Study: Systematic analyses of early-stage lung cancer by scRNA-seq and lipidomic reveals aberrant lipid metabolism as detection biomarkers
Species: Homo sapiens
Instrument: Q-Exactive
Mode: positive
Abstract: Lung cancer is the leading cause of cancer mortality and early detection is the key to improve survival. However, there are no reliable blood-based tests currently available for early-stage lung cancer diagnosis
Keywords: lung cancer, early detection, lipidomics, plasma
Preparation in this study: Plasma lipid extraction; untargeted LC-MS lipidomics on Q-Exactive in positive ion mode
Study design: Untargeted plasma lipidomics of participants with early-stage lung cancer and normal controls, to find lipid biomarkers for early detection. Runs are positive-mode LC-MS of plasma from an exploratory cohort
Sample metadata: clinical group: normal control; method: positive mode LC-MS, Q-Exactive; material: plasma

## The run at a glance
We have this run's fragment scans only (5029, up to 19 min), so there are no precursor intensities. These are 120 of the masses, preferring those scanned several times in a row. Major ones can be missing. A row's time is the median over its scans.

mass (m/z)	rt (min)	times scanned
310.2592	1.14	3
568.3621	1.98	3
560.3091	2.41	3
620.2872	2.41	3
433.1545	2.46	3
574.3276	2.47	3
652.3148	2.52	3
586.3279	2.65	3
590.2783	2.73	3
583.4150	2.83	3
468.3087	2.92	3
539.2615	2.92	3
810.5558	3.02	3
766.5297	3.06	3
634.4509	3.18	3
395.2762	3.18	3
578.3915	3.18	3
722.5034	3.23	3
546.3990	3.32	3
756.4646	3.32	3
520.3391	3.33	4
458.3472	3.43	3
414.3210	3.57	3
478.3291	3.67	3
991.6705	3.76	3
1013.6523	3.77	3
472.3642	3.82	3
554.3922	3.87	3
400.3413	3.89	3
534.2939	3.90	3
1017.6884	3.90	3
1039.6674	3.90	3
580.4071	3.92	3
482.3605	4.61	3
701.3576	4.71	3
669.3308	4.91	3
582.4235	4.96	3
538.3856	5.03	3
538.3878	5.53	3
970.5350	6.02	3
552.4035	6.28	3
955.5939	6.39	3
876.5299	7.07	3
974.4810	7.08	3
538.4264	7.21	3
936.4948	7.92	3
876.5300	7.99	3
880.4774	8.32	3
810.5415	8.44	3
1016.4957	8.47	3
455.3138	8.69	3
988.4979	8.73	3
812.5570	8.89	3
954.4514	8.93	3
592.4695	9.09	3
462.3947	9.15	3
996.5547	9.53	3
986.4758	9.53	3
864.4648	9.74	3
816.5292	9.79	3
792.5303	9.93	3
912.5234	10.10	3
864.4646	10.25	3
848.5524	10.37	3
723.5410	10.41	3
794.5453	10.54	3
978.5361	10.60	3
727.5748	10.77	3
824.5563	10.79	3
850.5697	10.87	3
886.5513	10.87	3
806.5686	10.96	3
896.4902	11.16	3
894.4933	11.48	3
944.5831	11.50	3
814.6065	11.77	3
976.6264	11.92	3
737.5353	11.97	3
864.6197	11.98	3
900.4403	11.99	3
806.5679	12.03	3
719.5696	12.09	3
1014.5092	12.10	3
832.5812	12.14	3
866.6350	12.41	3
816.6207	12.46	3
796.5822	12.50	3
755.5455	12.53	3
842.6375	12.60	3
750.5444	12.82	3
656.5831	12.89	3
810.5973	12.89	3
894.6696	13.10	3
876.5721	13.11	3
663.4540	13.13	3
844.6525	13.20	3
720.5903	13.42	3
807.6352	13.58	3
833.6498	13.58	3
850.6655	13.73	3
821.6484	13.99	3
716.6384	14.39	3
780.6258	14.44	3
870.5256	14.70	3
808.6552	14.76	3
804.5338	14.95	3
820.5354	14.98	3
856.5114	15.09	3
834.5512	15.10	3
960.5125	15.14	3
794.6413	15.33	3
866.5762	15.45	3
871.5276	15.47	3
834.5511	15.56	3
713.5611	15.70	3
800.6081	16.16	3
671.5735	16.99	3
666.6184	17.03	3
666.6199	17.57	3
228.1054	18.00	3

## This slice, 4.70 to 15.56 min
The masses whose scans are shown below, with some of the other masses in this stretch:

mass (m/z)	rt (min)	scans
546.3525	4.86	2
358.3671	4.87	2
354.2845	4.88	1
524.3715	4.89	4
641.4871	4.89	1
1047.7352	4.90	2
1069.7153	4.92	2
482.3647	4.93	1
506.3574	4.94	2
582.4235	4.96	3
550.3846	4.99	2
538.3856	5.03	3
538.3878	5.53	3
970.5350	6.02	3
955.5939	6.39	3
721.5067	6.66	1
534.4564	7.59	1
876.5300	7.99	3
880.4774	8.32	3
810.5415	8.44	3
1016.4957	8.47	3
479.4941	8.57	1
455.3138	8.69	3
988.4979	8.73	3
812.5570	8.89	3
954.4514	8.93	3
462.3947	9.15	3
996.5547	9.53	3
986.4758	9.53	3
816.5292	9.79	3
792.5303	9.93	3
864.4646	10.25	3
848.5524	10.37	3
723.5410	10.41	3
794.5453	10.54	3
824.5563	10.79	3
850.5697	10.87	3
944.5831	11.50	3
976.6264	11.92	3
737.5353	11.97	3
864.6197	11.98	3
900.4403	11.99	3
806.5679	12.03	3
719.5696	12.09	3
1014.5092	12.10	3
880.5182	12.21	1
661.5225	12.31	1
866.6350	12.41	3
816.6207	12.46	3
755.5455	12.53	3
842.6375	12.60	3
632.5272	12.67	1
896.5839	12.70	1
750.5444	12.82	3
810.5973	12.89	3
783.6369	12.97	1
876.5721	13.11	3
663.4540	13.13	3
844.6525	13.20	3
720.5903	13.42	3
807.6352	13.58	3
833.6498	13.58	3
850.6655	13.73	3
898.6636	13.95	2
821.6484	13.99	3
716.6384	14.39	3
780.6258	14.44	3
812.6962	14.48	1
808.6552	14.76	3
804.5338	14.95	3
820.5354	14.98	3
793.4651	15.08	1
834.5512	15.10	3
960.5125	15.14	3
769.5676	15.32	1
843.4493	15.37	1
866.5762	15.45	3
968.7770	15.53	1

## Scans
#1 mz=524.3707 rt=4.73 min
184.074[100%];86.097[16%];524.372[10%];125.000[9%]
Lipid: LPC 18:0 (C26H54NO7P, [M+H]+). Branching and the place of the chain on the backbone are not determined.
Peaks: 86.097 C5H12N+; 125.000 C2H6O4P+; 524.372 C26H55NO7P+ precursor

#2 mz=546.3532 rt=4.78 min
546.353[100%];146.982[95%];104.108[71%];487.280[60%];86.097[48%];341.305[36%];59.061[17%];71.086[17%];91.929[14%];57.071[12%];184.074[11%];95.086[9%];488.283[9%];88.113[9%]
The ion is C26H54NNaO7P+. (p = 1.00). Likely class: Glycerophospholipids.
Peaks: 57.071 C4H9+; 71.086 C5H11+; 86.097 C5H12N+; 88.113 C5H14N+; 95.086 C7H11+; 104.108 C5H14NO+; 146.982 C2H5NaO4P+; 341.305 C21H41O3+; 487.280 C23H45NaO7P+; 546.353 C26H54NNaO7P+ precursor

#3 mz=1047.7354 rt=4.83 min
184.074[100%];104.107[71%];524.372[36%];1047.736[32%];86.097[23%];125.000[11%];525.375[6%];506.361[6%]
The ion is C52H109N2O14P2+. (p = 0.99).
Peaks: 86.097 C5H12N+; 104.107 C5H14NO+; 1047.736 C52H109N2O14P2+ precursor

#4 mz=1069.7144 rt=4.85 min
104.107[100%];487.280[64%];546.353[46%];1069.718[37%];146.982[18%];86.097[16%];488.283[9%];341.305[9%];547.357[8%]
The ion is C52H108N2NaO14P2+. (p = 0.99).
Peaks: 86.097 C5H12N+; 104.107 C5H14NO+; 1069.718 C52H108N2NaO14P2+ precursor

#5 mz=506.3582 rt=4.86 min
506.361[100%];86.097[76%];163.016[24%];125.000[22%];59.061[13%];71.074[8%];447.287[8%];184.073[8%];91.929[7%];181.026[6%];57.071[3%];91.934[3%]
The ion is C26H53NO6P+. (p = 1.00).
Peaks: 57.071 C4H9+; 86.097 C5H12N+; 125.000 C2H6O4P+; 163.016 C5H8O4P+; 181.026 C5H10O5P+; 447.287 C23H44O6P+; 506.361 C26H53NO6P+ precursor

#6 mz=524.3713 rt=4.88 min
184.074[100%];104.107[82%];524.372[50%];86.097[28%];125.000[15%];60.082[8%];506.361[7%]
[M+H]+ of LPC 18:0, C26H54NO7P (rule-based lipid annotation).
Peaks: 60.082 C3H10N+; 86.097 C5H12N+; 104.107 C5H14NO+; 125.000 C2H6O4P+; 506.361 C26H53NO6P+; 524.372 C26H55NO7P+ precursor

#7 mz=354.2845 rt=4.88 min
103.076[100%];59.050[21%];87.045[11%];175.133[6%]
Ion C17H40NO6+, likely [M+NH4]+ of C17H36O6; structure open. (p = 0.95).
Possible structures for C17H36O6 [M+NH4]+ (probability): CCCCOCCOCCOCOCCOCCOCCCC (0.42); none of these (0.58)
Peaks: 59.050 C3H7O+; 87.045 C4H7O2+; 103.076 C5H11O2+; 175.133 C9H19O3+

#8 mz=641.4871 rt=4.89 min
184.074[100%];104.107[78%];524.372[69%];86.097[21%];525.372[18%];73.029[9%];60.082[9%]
Fragments with one fitting formula: 104.107 C5H14NO+, 86.097 C5H12N+, 73.029 C3H5O2+, 60.082 C3H10N+. Commonly read as 104.107 (choline), though other structures fit. Ranked ion formulas (unconfirmed): C39H65N2O5+ 0.25. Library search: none.

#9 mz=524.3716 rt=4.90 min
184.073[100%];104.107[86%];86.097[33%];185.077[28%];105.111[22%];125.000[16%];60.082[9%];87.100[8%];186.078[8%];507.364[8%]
lysophosphatidylcholine; LPC 18:0; C26H54NO7P; [M+H]+. The spectrum gives chain length, not branching or attachment site.
Peaks: 60.082 C3H10N+; 86.097 C5H12N+; 104.107 C5H14NO+; 125.000 C2H6O4P+

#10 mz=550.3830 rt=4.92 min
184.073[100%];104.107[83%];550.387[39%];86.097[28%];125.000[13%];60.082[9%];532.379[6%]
The ion is C28H57NO7P+. (p = 1.00).
Peaks: 60.082 C3H10N+; 86.097 C5H12N+; 104.107 C5H14NO+; 125.000 C2H6O4P+; 532.379 C28H55NO6P+; 550.387 C28H57NO7P+ precursor

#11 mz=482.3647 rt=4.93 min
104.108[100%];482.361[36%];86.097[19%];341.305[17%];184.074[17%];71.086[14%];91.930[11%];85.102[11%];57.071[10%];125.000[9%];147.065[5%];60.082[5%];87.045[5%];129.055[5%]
C24H52NO6P, [M+H]+: LPC O-16:0 or an isomer (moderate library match). The spectrum gives chain length, not branching or attachment site.
Peaks: 57.071 C4H9+; 60.082 C3H10N+; 71.086 C5H11+; 85.102 C6H13+; 86.097 C5H12N+; 104.108 C5H14NO+; 125.000 C2H6O4P+; 482.361 C24H53NO6P+ precursor

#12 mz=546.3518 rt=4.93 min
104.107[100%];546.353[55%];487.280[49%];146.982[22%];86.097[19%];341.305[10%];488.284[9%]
The ion is C26H54NNaO7P+. (p = 1.00). Likely class: Glycerophospholipids.
Peaks: 86.097 C5H12N+; 104.107 C5H14NO+; 146.982 C2H5NaO4P+; 341.305 C21H41O3+; 487.280 C23H45NaO7P+; 546.353 C26H54NNaO7P+ precursor

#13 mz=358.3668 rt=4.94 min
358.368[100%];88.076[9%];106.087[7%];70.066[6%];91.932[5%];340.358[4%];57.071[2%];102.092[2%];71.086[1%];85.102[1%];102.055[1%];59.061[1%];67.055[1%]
The ion is C22H48NO2+. (p = 1.00).
Peaks: 57.071 C4H9+; 67.055 C5H7+; 71.086 C5H11+; 85.102 C6H13+; 340.358 C22H46NO+; 358.368 C22H48NO2+ precursor

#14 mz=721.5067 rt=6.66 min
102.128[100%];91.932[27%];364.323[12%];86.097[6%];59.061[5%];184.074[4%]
Fragments with one fitting formula: 102.128 C6H16N+, 86.097 C5H12N+, 59.061 C2H7N2+. Formula: undetermined. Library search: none.

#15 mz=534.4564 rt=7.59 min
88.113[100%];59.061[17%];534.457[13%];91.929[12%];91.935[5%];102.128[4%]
Fragments with one fitting formula: 88.113 C5H14N+, 59.061 C2H7N2+. Formula: undetermined. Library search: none.

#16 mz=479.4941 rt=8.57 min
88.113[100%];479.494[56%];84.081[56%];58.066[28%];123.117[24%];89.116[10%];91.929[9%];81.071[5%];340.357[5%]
Ion C31H63N2O+, likely [M+H]+ of C31H62N2O; structure open. (p = 0.80).
Possible structures for C31H62N2O [M+H]+ (probability): CCCCCCCCCCCCCCCCCCCCCC(=O)NC1CC(C)(C)NC(C)(C)C1 (in silico) (0.20); none of these (0.80)
Peaks: 58.066 C3H8N+; 81.071 C6H9+; 84.081 C5H10N+; 88.113 C5H14N+; 123.117 C9H15+; 340.357 C22H46NO+; 479.494 C31H63N2O+ precursor

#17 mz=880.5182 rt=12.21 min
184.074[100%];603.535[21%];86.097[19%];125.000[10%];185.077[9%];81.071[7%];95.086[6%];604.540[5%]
Fragments with one fitting formula: 95.086 C7H11+, 86.097 C5H12N+, 81.071 C6H9+. Formula: undetermined. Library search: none.

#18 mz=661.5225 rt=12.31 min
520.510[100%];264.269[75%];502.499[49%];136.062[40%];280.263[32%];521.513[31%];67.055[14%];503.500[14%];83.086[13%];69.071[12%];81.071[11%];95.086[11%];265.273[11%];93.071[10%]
C36H73N2O6P, [M+H]+: PE-Cer 34:1;O2 or an isomer (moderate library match). Only the total of carbons and double bonds is known.
Peaks: 93.071 C7H9+; 95.086 C7H11+; 264.269 C18H34N+; 280.263 C18H34NO+; 502.499 C34H64NO+; 520.510 C34H66NO2+

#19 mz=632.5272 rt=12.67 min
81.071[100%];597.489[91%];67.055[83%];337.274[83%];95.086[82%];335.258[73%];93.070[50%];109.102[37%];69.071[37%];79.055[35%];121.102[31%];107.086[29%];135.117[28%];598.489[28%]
The ion is C39H70NO5+. (p = 1.00).
Peaks: 67.055 C5H7+; 69.071 C5H9+; 79.055 C6H7+; 81.071 C6H9+; 93.070 C7H9+; 95.086 C7H11+; 107.086 C8H11+; 109.102 C8H13+; 121.102 C9H13+; 135.117 C10H15+; 335.258 C21H35O3+; 337.274 C21H37O3+; 597.489 C39H65O4+; 598.489 C38H64NO4+

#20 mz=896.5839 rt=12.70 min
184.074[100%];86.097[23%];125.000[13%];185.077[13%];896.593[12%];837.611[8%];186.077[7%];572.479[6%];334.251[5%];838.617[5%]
Likely the lipid PC 44:11;O (C52H82NO9P, [M+H]+). A better scan would help confirm this. (p = 0.75).
Peaks: 86.097 C5H12N+; 125.000 C2H6O4P+; 572.479 C33H67NO4P+; 896.593 C52H83NO9P+ precursor

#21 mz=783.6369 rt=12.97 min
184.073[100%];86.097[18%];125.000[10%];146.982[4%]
Ion C45H88N2O6P+, likely [M+H]+ of C45H87N2O6P; structure open. (p = 0.97).
Peaks: 86.097 C5H12N+

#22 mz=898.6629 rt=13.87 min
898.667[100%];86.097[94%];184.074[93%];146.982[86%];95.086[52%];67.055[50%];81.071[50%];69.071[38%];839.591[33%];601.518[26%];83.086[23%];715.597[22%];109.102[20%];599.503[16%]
The ion is C52H94NNaO7P+. This ion alone may not settle the call. (p = 0.92).
Peaks: 67.055 C5H7+; 69.071 C5H9+; 81.071 C6H9+; 83.086 C6H11+; 86.097 C5H12N+; 95.086 C7H11+; 109.102 C8H13+; 146.982 C2H5NaO4P+; 839.591 C49H85NaO7P+; 898.667 C52H94NNaO7P+ precursor

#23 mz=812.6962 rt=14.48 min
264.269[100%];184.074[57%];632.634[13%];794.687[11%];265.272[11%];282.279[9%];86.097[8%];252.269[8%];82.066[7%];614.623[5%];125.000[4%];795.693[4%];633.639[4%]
[M+H]+ of HexCer 18:1;O2/24:0, C48H93NO8 (rule-based lipid annotation). Double-bond positions are not determined.
Peaks: 82.066 C5H8N+; 252.269 C17H34N+; 264.269 C18H34N+; 282.279 C18H36NO+; 614.623 C42H80NO+; 632.634 C42H82NO2+; 794.687 C48H92NO7+

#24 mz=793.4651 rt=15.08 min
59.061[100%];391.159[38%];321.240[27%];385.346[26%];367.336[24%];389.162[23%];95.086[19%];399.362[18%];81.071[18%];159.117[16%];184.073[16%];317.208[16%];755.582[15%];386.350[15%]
Fragments with one fitting formula: 95.086 C7H11+, 81.071 C6H9+, 59.061 C2H7N2+. Formula: undetermined. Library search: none.

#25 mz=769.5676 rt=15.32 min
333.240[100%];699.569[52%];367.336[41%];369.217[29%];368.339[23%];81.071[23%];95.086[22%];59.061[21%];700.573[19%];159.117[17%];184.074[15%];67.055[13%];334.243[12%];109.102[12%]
Fragments with one fitting formula: 109.102 C8H13+, 95.086 C7H11+, 81.071 C6H9+, 67.055 C5H7+, 59.061 C2H7N2+. Formula: undetermined. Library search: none.

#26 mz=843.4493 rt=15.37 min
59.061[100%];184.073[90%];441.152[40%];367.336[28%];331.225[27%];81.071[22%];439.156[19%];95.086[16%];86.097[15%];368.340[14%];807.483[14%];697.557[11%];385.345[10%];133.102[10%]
Fragments with one fitting formula: 133.102 C10H13+, 95.086 C7H11+, 86.097 C5H12N+, 81.071 C6H9+, 59.061 C2H7N2+. Formula: undetermined. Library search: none.

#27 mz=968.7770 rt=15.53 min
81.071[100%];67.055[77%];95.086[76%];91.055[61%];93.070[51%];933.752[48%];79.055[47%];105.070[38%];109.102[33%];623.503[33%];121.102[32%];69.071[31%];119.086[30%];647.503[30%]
Best ion formula, uncertain: C63H102NO6+.
Peaks: 67.055 C5H7+; 69.071 C5H9+; 79.055 C6H7+; 81.071 C6H9+; 91.055 C7H7+; 93.070 C7H9+; 95.086 C7H11+; 105.070 C8H9+; 109.102 C8H13+; 119.086 C9H11+; 121.102 C9H13+; 623.503 C41H67O4+; 647.503 C43H67O4+

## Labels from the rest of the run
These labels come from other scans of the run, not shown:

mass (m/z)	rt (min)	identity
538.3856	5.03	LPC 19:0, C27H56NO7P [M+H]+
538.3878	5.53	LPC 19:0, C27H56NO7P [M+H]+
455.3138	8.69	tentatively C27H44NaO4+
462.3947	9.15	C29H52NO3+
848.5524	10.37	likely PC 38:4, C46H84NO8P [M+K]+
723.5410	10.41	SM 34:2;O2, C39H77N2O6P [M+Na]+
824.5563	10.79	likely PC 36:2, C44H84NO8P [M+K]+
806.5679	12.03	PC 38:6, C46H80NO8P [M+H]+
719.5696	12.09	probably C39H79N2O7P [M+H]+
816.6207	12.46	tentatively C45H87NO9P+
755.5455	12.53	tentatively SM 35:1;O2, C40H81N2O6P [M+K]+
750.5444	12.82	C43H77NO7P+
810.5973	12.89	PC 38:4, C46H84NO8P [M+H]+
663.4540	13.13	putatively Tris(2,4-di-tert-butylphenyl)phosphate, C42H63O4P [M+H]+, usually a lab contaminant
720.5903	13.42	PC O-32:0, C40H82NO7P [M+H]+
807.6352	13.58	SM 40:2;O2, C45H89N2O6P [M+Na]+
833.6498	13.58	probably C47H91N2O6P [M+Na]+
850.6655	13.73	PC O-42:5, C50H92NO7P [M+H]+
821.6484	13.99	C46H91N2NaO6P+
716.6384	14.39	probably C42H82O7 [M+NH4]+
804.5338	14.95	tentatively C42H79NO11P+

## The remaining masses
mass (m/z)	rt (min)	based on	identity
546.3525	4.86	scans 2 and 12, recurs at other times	C26H54NNaO7P+ (perhaps background, or a peak's tail)
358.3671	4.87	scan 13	C22H48NO2+
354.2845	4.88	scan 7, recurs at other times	probably C17H36O6 [M+NH4]+ (perhaps background, or a peak's tail)
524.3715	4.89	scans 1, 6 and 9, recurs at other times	LPC 18:0, C26H54NO7P [M+H]+ (perhaps background, or a peak's tail)
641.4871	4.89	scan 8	no label
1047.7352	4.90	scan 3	C52H109N2O14P2+
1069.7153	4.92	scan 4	C52H108N2NaO14P2+
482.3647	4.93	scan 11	tentatively LPC O-16:0 or an isomer, C24H52NO6P [M+H]+
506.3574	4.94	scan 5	C26H53NO6P+
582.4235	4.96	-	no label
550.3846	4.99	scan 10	C28H57NO7P+
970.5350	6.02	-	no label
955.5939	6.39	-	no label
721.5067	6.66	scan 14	no label
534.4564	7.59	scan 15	no label
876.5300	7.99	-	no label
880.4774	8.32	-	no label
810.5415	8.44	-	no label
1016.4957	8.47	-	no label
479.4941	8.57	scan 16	probably C31H62N2O [M+H]+
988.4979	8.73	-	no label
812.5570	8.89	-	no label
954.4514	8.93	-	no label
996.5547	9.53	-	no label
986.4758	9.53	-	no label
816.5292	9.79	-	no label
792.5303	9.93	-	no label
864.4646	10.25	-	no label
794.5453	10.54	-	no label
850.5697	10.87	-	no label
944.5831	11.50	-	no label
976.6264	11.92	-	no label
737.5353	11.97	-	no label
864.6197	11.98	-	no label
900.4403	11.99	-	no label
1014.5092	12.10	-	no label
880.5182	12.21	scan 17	no label
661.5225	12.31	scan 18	tentatively PE-Cer 34:1;O2 or an isomer, C36H73N2O6P [M+H]+
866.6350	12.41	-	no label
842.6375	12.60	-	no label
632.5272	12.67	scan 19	C39H70NO5+
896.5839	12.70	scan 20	likely PC 44:11;O, C52H82NO9P [M+H]+
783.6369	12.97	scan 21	probably C45H87N2O6P [M+H]+
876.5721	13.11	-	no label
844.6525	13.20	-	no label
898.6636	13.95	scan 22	probably C52H94NNaO7P+
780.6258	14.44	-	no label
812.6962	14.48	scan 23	HexCer 18:1;O2/24:0, C48H93NO8 [M+H]+
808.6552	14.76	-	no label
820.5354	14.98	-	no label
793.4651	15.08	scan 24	no label
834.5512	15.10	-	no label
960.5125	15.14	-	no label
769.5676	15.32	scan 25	no label
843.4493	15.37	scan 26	no label
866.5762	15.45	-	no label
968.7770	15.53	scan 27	tentatively C63H102NO6+